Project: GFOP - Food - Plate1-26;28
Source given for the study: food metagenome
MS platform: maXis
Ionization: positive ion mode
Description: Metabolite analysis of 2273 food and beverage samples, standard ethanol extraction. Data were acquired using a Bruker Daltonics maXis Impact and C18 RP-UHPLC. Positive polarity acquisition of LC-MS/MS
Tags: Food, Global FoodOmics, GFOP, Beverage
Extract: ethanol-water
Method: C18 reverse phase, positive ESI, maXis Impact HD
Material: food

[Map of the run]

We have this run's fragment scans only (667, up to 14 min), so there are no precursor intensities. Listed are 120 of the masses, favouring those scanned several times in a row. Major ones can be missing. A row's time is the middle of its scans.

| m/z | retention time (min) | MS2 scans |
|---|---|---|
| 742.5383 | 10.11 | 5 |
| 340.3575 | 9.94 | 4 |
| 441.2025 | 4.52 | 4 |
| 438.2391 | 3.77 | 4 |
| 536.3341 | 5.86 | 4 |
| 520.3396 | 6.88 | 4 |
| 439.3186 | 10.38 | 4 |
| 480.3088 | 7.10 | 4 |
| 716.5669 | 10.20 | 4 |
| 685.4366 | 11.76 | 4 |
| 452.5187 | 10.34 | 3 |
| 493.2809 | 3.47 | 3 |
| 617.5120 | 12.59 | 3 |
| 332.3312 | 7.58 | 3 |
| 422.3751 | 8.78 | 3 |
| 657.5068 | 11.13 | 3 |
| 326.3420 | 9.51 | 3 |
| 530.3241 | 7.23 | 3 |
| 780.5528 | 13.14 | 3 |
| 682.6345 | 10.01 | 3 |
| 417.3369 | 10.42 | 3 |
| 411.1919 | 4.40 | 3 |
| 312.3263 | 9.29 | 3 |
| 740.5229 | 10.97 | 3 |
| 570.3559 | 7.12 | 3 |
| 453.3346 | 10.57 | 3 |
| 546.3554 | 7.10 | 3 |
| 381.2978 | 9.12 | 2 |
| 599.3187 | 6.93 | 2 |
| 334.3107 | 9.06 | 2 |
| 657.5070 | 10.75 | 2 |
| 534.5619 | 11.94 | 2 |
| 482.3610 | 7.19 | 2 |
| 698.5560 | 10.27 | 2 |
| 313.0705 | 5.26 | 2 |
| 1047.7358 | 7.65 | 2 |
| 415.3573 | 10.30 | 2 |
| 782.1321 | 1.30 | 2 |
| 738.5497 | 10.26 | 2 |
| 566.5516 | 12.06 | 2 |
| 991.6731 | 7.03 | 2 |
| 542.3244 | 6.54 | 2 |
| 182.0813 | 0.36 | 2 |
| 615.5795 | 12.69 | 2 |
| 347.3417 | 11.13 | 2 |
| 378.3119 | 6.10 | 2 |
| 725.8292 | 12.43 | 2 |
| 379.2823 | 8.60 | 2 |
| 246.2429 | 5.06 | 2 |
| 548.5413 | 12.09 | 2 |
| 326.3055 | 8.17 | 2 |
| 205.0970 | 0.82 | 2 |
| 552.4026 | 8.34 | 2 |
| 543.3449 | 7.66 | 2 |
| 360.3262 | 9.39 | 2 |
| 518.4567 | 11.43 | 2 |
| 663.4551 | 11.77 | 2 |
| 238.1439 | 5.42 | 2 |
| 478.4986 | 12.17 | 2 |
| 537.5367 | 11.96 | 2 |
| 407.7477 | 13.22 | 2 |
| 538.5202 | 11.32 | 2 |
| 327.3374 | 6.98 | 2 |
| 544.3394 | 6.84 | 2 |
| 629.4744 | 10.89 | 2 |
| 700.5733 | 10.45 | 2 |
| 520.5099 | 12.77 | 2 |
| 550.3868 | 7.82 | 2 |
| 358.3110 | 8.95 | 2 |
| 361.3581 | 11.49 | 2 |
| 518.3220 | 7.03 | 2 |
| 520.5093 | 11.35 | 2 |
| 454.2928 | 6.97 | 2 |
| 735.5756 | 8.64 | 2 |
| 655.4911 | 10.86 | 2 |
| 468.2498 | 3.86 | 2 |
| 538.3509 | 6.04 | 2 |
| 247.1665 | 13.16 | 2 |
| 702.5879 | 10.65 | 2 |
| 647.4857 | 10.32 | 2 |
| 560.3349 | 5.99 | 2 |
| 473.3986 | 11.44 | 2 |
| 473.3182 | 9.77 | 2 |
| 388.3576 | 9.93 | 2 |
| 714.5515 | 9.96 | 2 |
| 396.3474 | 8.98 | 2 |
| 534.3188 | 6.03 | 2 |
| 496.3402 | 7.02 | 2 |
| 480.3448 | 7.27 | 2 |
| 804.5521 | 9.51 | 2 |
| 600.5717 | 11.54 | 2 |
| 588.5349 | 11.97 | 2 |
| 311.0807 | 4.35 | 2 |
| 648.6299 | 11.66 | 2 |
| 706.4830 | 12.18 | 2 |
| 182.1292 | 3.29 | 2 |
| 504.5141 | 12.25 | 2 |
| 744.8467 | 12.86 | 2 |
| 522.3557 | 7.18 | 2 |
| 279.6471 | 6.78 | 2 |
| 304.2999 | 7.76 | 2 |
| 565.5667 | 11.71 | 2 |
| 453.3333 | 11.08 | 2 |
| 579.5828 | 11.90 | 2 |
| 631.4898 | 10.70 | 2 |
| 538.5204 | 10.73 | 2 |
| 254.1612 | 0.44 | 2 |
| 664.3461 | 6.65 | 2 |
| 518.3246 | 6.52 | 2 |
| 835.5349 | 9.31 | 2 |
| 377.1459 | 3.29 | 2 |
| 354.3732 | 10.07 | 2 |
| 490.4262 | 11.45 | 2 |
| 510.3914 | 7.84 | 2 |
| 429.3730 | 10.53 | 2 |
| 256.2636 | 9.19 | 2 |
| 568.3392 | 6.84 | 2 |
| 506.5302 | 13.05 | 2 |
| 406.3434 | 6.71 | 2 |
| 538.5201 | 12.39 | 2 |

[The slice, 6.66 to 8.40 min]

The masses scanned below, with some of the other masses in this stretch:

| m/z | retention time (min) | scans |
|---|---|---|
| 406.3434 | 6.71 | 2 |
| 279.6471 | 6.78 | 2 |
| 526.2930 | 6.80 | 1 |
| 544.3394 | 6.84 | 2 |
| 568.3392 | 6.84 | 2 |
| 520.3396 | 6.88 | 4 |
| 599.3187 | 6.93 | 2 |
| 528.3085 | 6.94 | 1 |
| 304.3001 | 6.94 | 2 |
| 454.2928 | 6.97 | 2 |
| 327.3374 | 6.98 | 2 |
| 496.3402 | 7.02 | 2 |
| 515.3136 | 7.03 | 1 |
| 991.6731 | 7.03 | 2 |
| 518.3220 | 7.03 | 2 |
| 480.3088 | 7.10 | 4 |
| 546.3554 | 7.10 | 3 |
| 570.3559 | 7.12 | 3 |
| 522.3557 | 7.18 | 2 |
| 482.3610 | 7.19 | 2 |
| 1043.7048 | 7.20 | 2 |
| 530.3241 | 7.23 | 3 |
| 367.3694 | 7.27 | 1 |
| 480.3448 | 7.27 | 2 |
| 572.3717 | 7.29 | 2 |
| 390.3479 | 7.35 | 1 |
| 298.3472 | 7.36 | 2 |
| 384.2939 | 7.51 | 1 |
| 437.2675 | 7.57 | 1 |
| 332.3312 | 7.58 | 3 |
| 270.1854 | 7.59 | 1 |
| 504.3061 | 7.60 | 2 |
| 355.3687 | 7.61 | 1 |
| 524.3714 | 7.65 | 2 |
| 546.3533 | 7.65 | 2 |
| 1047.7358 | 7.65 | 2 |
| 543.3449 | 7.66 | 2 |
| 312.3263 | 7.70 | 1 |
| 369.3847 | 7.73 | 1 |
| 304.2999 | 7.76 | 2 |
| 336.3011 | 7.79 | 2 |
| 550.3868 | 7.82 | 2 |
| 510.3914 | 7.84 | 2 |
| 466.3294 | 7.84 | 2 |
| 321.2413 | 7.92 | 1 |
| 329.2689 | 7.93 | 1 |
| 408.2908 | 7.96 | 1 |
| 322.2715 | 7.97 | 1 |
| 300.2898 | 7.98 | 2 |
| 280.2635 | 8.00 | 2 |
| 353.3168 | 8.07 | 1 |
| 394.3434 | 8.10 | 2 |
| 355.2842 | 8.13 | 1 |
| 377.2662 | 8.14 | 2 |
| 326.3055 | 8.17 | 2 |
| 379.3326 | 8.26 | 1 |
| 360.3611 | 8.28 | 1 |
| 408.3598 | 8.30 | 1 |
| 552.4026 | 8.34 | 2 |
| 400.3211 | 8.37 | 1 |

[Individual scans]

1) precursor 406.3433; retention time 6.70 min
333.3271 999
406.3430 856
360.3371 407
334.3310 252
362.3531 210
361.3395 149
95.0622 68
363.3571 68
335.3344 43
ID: Losses from the precursor: CO2 to 362.3531. Tentative formulas, best first: C24H44N3O2+, score 0.78. If right, neutral C24H43N3O2, [M+H]+. Under C24H44N3O2+: peaks explained: 362.3531 C23H44N3+, 360.3371 C23H42N3+, 333.3271 C22H41N2+. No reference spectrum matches.

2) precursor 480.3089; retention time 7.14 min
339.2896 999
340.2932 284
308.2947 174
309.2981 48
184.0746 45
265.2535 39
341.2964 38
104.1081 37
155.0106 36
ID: [M+H]+ of LPE 18:1, C23H46NO7P (rule-based lipid annotation). Double-bond position and branching are not determined.
Fragment ions: 308.2947: C20H38NO+; 339.2896: C21H39O3+

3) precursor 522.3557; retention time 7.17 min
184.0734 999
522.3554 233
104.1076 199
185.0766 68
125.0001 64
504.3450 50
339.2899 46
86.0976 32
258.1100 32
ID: LPC 18:1, C26H52NO7P, [M+H]+; lysophosphatidylcholine by its class-specific fragments.
Fragment ions: 104.1076: C5H14NO+; 125.0001: C2H6O4P+; 184.0734: C5H15NO4P+; 339.2899: C21H39O3+; 504.3450: C26H51NO6P+; 522.3554: C26H53NO7P+ (precursor)

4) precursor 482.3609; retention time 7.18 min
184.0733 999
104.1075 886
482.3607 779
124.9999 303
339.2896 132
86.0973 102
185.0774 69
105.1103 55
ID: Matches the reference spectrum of LPC O-16:0: C24H52NO6P, ion [M+H]+. The spectrum gives chain length, not branching or attachment site.
Fragment ions: 86.0973: C5H12N+; 104.1075: C5H14NO+; 124.9999: C2H6O4P+; 184.0733: C5H15NO4P+; 482.3607: C24H53NO6P+ (precursor)

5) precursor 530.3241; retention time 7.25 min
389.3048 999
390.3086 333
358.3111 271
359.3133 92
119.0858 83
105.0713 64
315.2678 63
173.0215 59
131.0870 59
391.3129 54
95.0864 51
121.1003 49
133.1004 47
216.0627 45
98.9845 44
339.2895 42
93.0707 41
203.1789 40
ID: [M+H]+ of LPE 22:4, C27H48NO7P (rule-based lipid annotation).
Fragment ions: 93.0707: C7H9+; 95.0864: C7H11+; 98.9845: H4O4P+; 119.0858: C9H11+; 133.1004: C10H13+; 173.0215: C3H10O6P+; 203.1789: C15H23+; 216.0627: C5H15NO6P+; 315.2678: C22H35O+; 339.2895: C21H39O3+; 358.3111: C24H40NO+; 389.3048: C25H41O3+

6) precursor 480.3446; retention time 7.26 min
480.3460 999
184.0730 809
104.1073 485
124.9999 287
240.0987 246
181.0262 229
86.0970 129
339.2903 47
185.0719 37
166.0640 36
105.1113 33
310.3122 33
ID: Likely formula C24H50NO6P ([M+H]+, ion C24H51NO6P+). (p = 0.99).
Fragment ions: 86.0970: C5H12N+; 104.1073: C5H14NO+; 124.9999: C2H6O4P+; 166.0640: C5H13NO3P+; 181.0262: C5H10O5P+; 184.0730: C5H15NO4P+; 339.2903: C21H39O3+; 480.3460: C24H51NO6P+ (precursor)

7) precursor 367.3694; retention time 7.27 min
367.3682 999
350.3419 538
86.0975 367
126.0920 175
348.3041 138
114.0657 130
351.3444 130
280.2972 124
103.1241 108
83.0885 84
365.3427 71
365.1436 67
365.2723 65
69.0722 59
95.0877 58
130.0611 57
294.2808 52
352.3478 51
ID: Best ion formula, uncertain: C23H47N2O+. (p = 0.84).
Fragment ions: 86.0975: C5H12N+; 103.1241: C5H15N2+; 126.0920: C7H12NO+; 350.3419: C23H44NO+; 367.3682: C23H47N2O+ (precursor)

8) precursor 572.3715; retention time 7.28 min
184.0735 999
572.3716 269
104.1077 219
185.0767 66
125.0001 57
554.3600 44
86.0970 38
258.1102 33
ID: Fragments are those of a lysophosphatidylcholine. Mass fits LPC 22:4, C30H54NO7P, as [M+H]+. Double-bond position and branching are not determined.
Fragment ions: 104.1077: C5H14NO+; 125.0001: C2H6O4P+; 184.0735: C5H15NO4P+; 554.3600: C30H53NO6P+; 572.3716: C30H55NO7P+ (precursor)

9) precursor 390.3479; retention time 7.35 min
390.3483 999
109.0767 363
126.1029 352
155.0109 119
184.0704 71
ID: Best ion formula, uncertain: C24H44N3O+. (p = 0.90).
Fragment ions: 109.0767: C6H9N2+; 126.1029: C6H12N3+; 390.3483: C24H44N3O+ (precursor)

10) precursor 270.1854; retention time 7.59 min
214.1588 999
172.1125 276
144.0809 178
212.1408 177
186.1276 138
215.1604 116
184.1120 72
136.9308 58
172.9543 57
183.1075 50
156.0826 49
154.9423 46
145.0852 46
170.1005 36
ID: Likely formula C18H23NO ([M+H]+, ion C18H24NO+). (p = 0.89).
Fragment ions: 144.0809: C10H10N+; 172.1125: C12H14N+; 184.1120: C13H14N+; 186.1276: C13H16N+; 214.1588: C15H20N+

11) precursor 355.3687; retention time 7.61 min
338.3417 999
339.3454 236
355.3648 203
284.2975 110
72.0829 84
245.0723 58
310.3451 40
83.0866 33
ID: Likely formula C22H46N2O ([M+H]+, ion C22H47N2O+). (p = 0.83).
Fragment ions: 338.3417: C22H44NO+; 355.3648: C22H47N2O+ (precursor)

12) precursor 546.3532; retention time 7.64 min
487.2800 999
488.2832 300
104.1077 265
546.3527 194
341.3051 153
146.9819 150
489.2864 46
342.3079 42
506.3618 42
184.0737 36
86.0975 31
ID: C26H54NO7P, seen as [M+Na]+: LPC 18:0. The spectrum gives chain length, not branching or attachment site.
Fragment ions: 86.0975: C5H12N+; 104.1077: C5H14NO+; 146.9819: C2H5NaO4P+; 341.3051: C21H41O3+; 487.2800: C23H45NaO7P+

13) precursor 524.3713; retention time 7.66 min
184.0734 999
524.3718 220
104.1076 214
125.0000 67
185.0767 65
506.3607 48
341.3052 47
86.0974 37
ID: Comes out with scan 12, and the two masses fit one molecule, C26H54NO7P, as [M+Na]+ there and [M+H]+ here. LPC 18:0, C26H54NO7P, [M+H]+; lysophosphatidylcholine by its class-specific fragments. The spectrum gives chain length, not branching or attachment site.
Fragment ions: 104.1076: C5H14NO+; 125.0000: C2H6O4P+; 184.0734: C5H15NO4P+; 341.3052: C21H41O3+; 506.3607: C26H53NO6P+; 524.3718: C26H55NO7P+ (precursor)

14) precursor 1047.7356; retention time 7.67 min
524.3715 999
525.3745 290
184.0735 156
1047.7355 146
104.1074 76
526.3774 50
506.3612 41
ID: Elutes with scan 12, and together they fit one molecule, C26H54NO7P, as [M+Na]+ there and [2M+H]+ here. So this ion is probably C52H109N2O14P2+.

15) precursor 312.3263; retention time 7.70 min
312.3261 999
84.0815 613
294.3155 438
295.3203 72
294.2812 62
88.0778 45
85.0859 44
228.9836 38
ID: Likely formula C20H41NO ([M+H]+, ion C20H42NO+). (p = 0.94).
Fragment ions: 84.0815: C5H10N+; 294.3155: C20H40N+; 312.3261: C20H42NO+ (precursor)

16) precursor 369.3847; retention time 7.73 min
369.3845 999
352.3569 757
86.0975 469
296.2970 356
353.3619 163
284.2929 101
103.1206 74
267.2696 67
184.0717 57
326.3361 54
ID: Likely formula C23H48N2O ([M+H]+, ion C23H49N2O+). (p = 0.88).
Fragment ions: 86.0975: C5H12N+; 267.2696: C18H35O+; 352.3569: C23H46NO+; 369.3845: C23H49N2O+ (precursor)

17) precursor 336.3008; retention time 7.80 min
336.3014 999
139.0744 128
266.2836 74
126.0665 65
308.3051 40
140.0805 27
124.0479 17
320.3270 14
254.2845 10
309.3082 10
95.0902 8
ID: Likely formula C20H37N3O ([M+H]+, ion C20H38N3O+). (p = 0.76).
Fragment ions: 126.0665: C5H8N3O+; 139.0744: C6H9N3O+•; 254.2845: C17H36N+; 336.3014: C20H38N3O+ (precursor)

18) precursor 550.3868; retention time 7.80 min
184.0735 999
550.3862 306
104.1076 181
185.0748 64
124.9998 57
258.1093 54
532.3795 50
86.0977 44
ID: [M+H]+ of LPC 20:1, C28H56NO7P (rule-based lipid annotation). Double-bond position and branching are not determined.
Fragment ions: 104.1076: C5H14NO+; 124.9998: C2H6O4P+; 184.0735: C5H15NO4P+; 550.3862: C28H57NO7P+ (precursor)

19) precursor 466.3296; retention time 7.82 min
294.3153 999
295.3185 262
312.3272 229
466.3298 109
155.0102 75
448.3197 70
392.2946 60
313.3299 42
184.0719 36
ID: Likely formula C23H48NO6P ([M+H]+, ion C23H49NO6P+). (p = 0.98). Class: Glycerophospholipids.
Chance of each structure for C23H48NO6P [M+H]+: CCCCCCCCC=CCCCCCCCCNCCOP(=O)(O)OCC(O)CO (in silico), p=0.09; something else, p=0.91
Fragment ions: 155.0102: C3H8O5P+; 294.3153: C20H40N+; 312.3272: C20H42NO+; 392.2946: C20H43NO4P+; 448.3197: C23H47NO5P+; 466.3298: C23H49NO6P+ (precursor)

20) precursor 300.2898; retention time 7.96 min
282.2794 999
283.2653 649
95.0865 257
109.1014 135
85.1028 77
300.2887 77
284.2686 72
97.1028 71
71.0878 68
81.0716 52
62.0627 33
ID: [M+H]+ of C18H37NO2; probably Palmitoylethanolamide, CCCCCCCCCCCCCCCC(=O)NCCO or a near isomer. This scan alone may not settle the call. (p = 0.78).
Chance of each structure for C18H37NO2 [M+H]+: Palmitoylethanolamide, CCCCCCCCCCCCCCCC(=O)NCCO, p=0.38; N-(3-hydroxypropyl)pentadecanamide, CCCCCCCCCCCCCCC(=O)NCCCO, p=0.04; something else, p=0.58
Fragment ions: 95.0865: C7H11+; 109.1014: C8H13+; 282.2794: C18H36NO+; 300.2887: C18H38NO2+ (precursor)

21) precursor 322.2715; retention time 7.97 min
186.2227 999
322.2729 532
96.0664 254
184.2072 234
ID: Comes out with scan 20, and the two masses fit one molecule, C18H37NO2, as [M+H]+ there and [M+Na]+ here. Tentatively Palmitoylethanolamide, CCCCCCCCCCCCCCCC(=O)NCCO or a related isomer (C18H37NO2, [M+Na]+). This ion alone may not settle the call. (p = 0.69).
Fragment ions: 184.2072: C12H26N+; 186.2227: C12H28N+; 322.2729: C18H37NNaO2+ (precursor)

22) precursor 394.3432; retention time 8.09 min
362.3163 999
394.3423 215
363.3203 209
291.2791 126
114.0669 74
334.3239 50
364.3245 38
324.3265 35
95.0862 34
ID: Losses from the precursor: CH4O to 362.3163. Tentative formulas, best first: C23H44N3O2+, score 0.52. If right, neutral C23H43N3O2, [M+H]+. Under C23H44N3O2+: fragment formulas: 362.3163 C22H40N3O+, 291.2791 C19H35N2+, 114.0669 C4H8N3O+. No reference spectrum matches.

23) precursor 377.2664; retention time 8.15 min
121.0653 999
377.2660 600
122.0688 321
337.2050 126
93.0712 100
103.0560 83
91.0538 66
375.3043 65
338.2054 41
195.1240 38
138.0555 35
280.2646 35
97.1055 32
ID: Likely the lipid MG 18:2 (C21H38O4, [M+Na]+). This ion alone may not settle the call. (p = 0.78).
Fragment ions: 91.0538: C7H7+; 121.0653: C8H9O+; 377.2660: C21H38NaO4+ (precursor)

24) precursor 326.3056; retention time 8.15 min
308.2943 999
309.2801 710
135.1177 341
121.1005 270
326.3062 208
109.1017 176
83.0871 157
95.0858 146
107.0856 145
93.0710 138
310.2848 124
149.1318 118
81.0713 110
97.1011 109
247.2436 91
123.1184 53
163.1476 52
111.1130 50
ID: A weak lead: NAE 18:1, C20H39NO2, [M+H]+. (p = 0.52).
Fragment ions: 93.0710: C7H9+; 95.0858: C7H11+; 97.1011: C7H13+; 107.0856: C8H11+; 109.1017: C8H13+; 121.1005: C9H13+; 135.1177: C10H15+; 149.1318: C11H17+; 163.1476: C12H19+; 308.2943: C20H38NO+; 309.2801: C20H37O2+; 326.3062: C20H40NO2+ (precursor)

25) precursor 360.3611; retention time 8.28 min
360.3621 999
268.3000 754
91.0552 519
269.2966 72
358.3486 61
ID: Cetalkonium, CCCCCCCCCCCCCCCC[N+](C)(C)Cc1ccccc1 or a close isomer (C25H46N, [M]+). (p = 0.95). Class: Benzene and substituted derivatives.
Fragment ions: 91.0552: C7H7+; 268.3000: C18H38N+; 360.3621: C25H46N+ (precursor)

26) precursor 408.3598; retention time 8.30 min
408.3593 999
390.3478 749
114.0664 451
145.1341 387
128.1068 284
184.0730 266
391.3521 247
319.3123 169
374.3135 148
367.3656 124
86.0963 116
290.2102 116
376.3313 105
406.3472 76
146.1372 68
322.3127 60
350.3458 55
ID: Tentative formulas, best first: C24H46N3O2+, score 0.58. If right, neutral C24H45N3O2, [M+H]+. Under C24H46N3O2+: assigned ions: 390.3478 C24H44N3O+, 319.3123 C21H39N2+, 145.1341 C7H17N2O+, 128.1068 C7H14NO+, 114.0664 C4H8N3O+, 86.0963 C5H12N+. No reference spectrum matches.

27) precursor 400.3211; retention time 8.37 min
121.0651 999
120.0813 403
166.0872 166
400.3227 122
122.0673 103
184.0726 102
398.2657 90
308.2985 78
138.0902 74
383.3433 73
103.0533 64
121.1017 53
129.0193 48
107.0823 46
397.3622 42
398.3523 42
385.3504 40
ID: Likely formula C26H41NO2 ([M+H]+, ion C26H42NO2+). (p = 0.73). Class: Phenols. This scan alone may not settle the call.
Fragment ions: 120.0813: C8H10N+; 121.0651: C8H9O+; 121.1017: C9H13+; 166.0872: C9H12NO2+; 400.3227: C26H42NO2+ (precursor)

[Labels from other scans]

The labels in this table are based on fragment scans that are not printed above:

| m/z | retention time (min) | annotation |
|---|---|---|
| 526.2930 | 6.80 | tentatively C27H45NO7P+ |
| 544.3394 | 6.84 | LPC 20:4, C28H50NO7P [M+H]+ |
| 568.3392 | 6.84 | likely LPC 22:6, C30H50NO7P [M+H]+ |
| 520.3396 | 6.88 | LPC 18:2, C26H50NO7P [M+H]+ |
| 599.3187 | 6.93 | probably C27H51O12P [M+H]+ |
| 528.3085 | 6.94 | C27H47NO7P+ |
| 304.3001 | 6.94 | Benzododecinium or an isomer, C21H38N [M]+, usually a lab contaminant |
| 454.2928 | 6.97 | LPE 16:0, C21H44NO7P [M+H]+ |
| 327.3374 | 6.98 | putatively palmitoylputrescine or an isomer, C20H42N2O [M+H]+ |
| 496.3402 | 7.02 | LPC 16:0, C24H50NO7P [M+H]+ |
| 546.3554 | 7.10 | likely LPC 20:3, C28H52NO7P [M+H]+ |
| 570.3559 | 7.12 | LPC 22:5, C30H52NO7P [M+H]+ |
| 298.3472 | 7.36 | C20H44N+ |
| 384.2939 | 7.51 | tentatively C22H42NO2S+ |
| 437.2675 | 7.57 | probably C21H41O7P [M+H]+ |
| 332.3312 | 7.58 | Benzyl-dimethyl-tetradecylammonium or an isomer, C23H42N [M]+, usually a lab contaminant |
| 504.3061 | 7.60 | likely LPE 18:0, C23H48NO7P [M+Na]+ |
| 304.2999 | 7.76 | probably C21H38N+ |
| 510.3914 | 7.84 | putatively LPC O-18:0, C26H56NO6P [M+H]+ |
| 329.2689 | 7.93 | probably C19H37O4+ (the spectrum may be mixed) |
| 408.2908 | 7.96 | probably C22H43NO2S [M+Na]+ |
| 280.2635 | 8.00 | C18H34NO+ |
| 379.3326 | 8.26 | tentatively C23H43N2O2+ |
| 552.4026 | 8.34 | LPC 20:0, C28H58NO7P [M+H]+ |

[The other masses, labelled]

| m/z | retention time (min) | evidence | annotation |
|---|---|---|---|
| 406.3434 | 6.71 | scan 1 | not assigned |
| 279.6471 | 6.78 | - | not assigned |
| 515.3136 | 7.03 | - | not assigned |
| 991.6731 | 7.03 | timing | probably [2M+H]+ of the molecule that gives 496.3402 (LPC 16:0) |
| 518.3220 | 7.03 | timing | probably [M+Na]+ of the molecule that gives 496.3402 (LPC 16:0) |
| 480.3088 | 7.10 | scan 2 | LPE 18:1, C23H46NO7P [M+H]+ |
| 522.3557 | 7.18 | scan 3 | LPC 18:1, C26H52NO7P [M+H]+ |
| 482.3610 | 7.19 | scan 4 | putatively LPC O-16:0, C24H52NO6P [M+H]+ |
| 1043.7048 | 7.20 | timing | probably [2M+H]+ of the molecule that gives 522.3557 (LPC 18:1) |
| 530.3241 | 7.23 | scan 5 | LPE 22:4, C27H48NO7P [M+H]+ |
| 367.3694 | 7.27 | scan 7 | tentatively C23H47N2O+ |
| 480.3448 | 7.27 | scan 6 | probably C24H50NO6P [M+H]+ |
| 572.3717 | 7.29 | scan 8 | LPC 22:4, C30H54NO7P [M+H]+ |
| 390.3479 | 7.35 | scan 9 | tentatively C24H44N3O+ |
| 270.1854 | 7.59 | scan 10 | probably C18H23NO [M+H]+ |
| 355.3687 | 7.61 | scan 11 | probably C22H46N2O [M+H]+ |
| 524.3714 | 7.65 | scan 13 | LPC 18:0, C26H54NO7P [M+H]+ |
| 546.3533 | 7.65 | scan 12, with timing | probably [M+Na]+ of the molecule that gives 524.3714 (LPC 18:0) |
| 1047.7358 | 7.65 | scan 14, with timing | probably [2M+H]+ of the molecule that gives 524.3714 (LPC 18:0) |
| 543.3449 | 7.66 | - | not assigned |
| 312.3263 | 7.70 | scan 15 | probably C20H41NO [M+H]+ |
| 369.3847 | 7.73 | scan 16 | probably C23H48N2O [M+H]+ |
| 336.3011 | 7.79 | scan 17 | probably C20H37N3O [M+H]+ |
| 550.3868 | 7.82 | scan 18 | LPC 20:1, C28H56NO7P [M+H]+ |
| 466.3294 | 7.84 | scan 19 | probably C23H48NO6P [M+H]+ |
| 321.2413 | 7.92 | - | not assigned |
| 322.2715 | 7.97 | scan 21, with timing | probably [M+Na]+ of the molecule that gives 300.2898 (likely Palmitoylethanolamide or an isomer) |
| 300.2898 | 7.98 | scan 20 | likely Palmitoylethanolamide or an isomer, C18H37NO2 [M+H]+ |
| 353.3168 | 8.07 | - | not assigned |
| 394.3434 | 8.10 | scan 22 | not assigned |
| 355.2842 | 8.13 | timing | probably [M+H]+ of the molecule that gives 377.2662 (likely MG 18:2) |
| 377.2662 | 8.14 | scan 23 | likely MG 18:2, C21H38O4 [M+Na]+ |
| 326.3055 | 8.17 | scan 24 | tentatively NAE 18:1, C20H39NO2 [M+H]+ |
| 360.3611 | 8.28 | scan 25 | Cetalkonium or an isomer, C25H46N [M]+, usually a lab contaminant |
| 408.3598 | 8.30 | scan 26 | not assigned |
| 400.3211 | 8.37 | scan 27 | probably C26H41NO2 [M+H]+ |

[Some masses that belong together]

- At 7.02 min, 3 masses probably come from one molecule, LPC 16:0 (C24H50NO7P): 496.3402 [M+H]+, 518.3220 [M+Na]+ and 991.6731 [2M+H]+.
- At 7.18 min, 2 masses probably come from one molecule, LPC 18:1 (C26H52NO7P): 522.3557 [M+H]+ and 1043.7048 [2M+H]+.
- At 7.65 min, 3 masses probably come from one molecule, LPC 18:0 (C26H54NO7P): 524.3714 [M+H]+, 546.3533 [M+Na]+ and 1047.7358 [2M+H]+.
- At 7.98 min, 2 masses probably come from one molecule, likely Palmitoylethanolamide or an isomer (C18H37NO2): 300.2898 [M+H]+ and 322.2715 [M+Na]+.
- At 8.14 min, 2 masses probably come from one molecule, likely MG 18:2 (C21H38O4): 377.2662 [M+Na]+ and 355.2842 [M+H]+.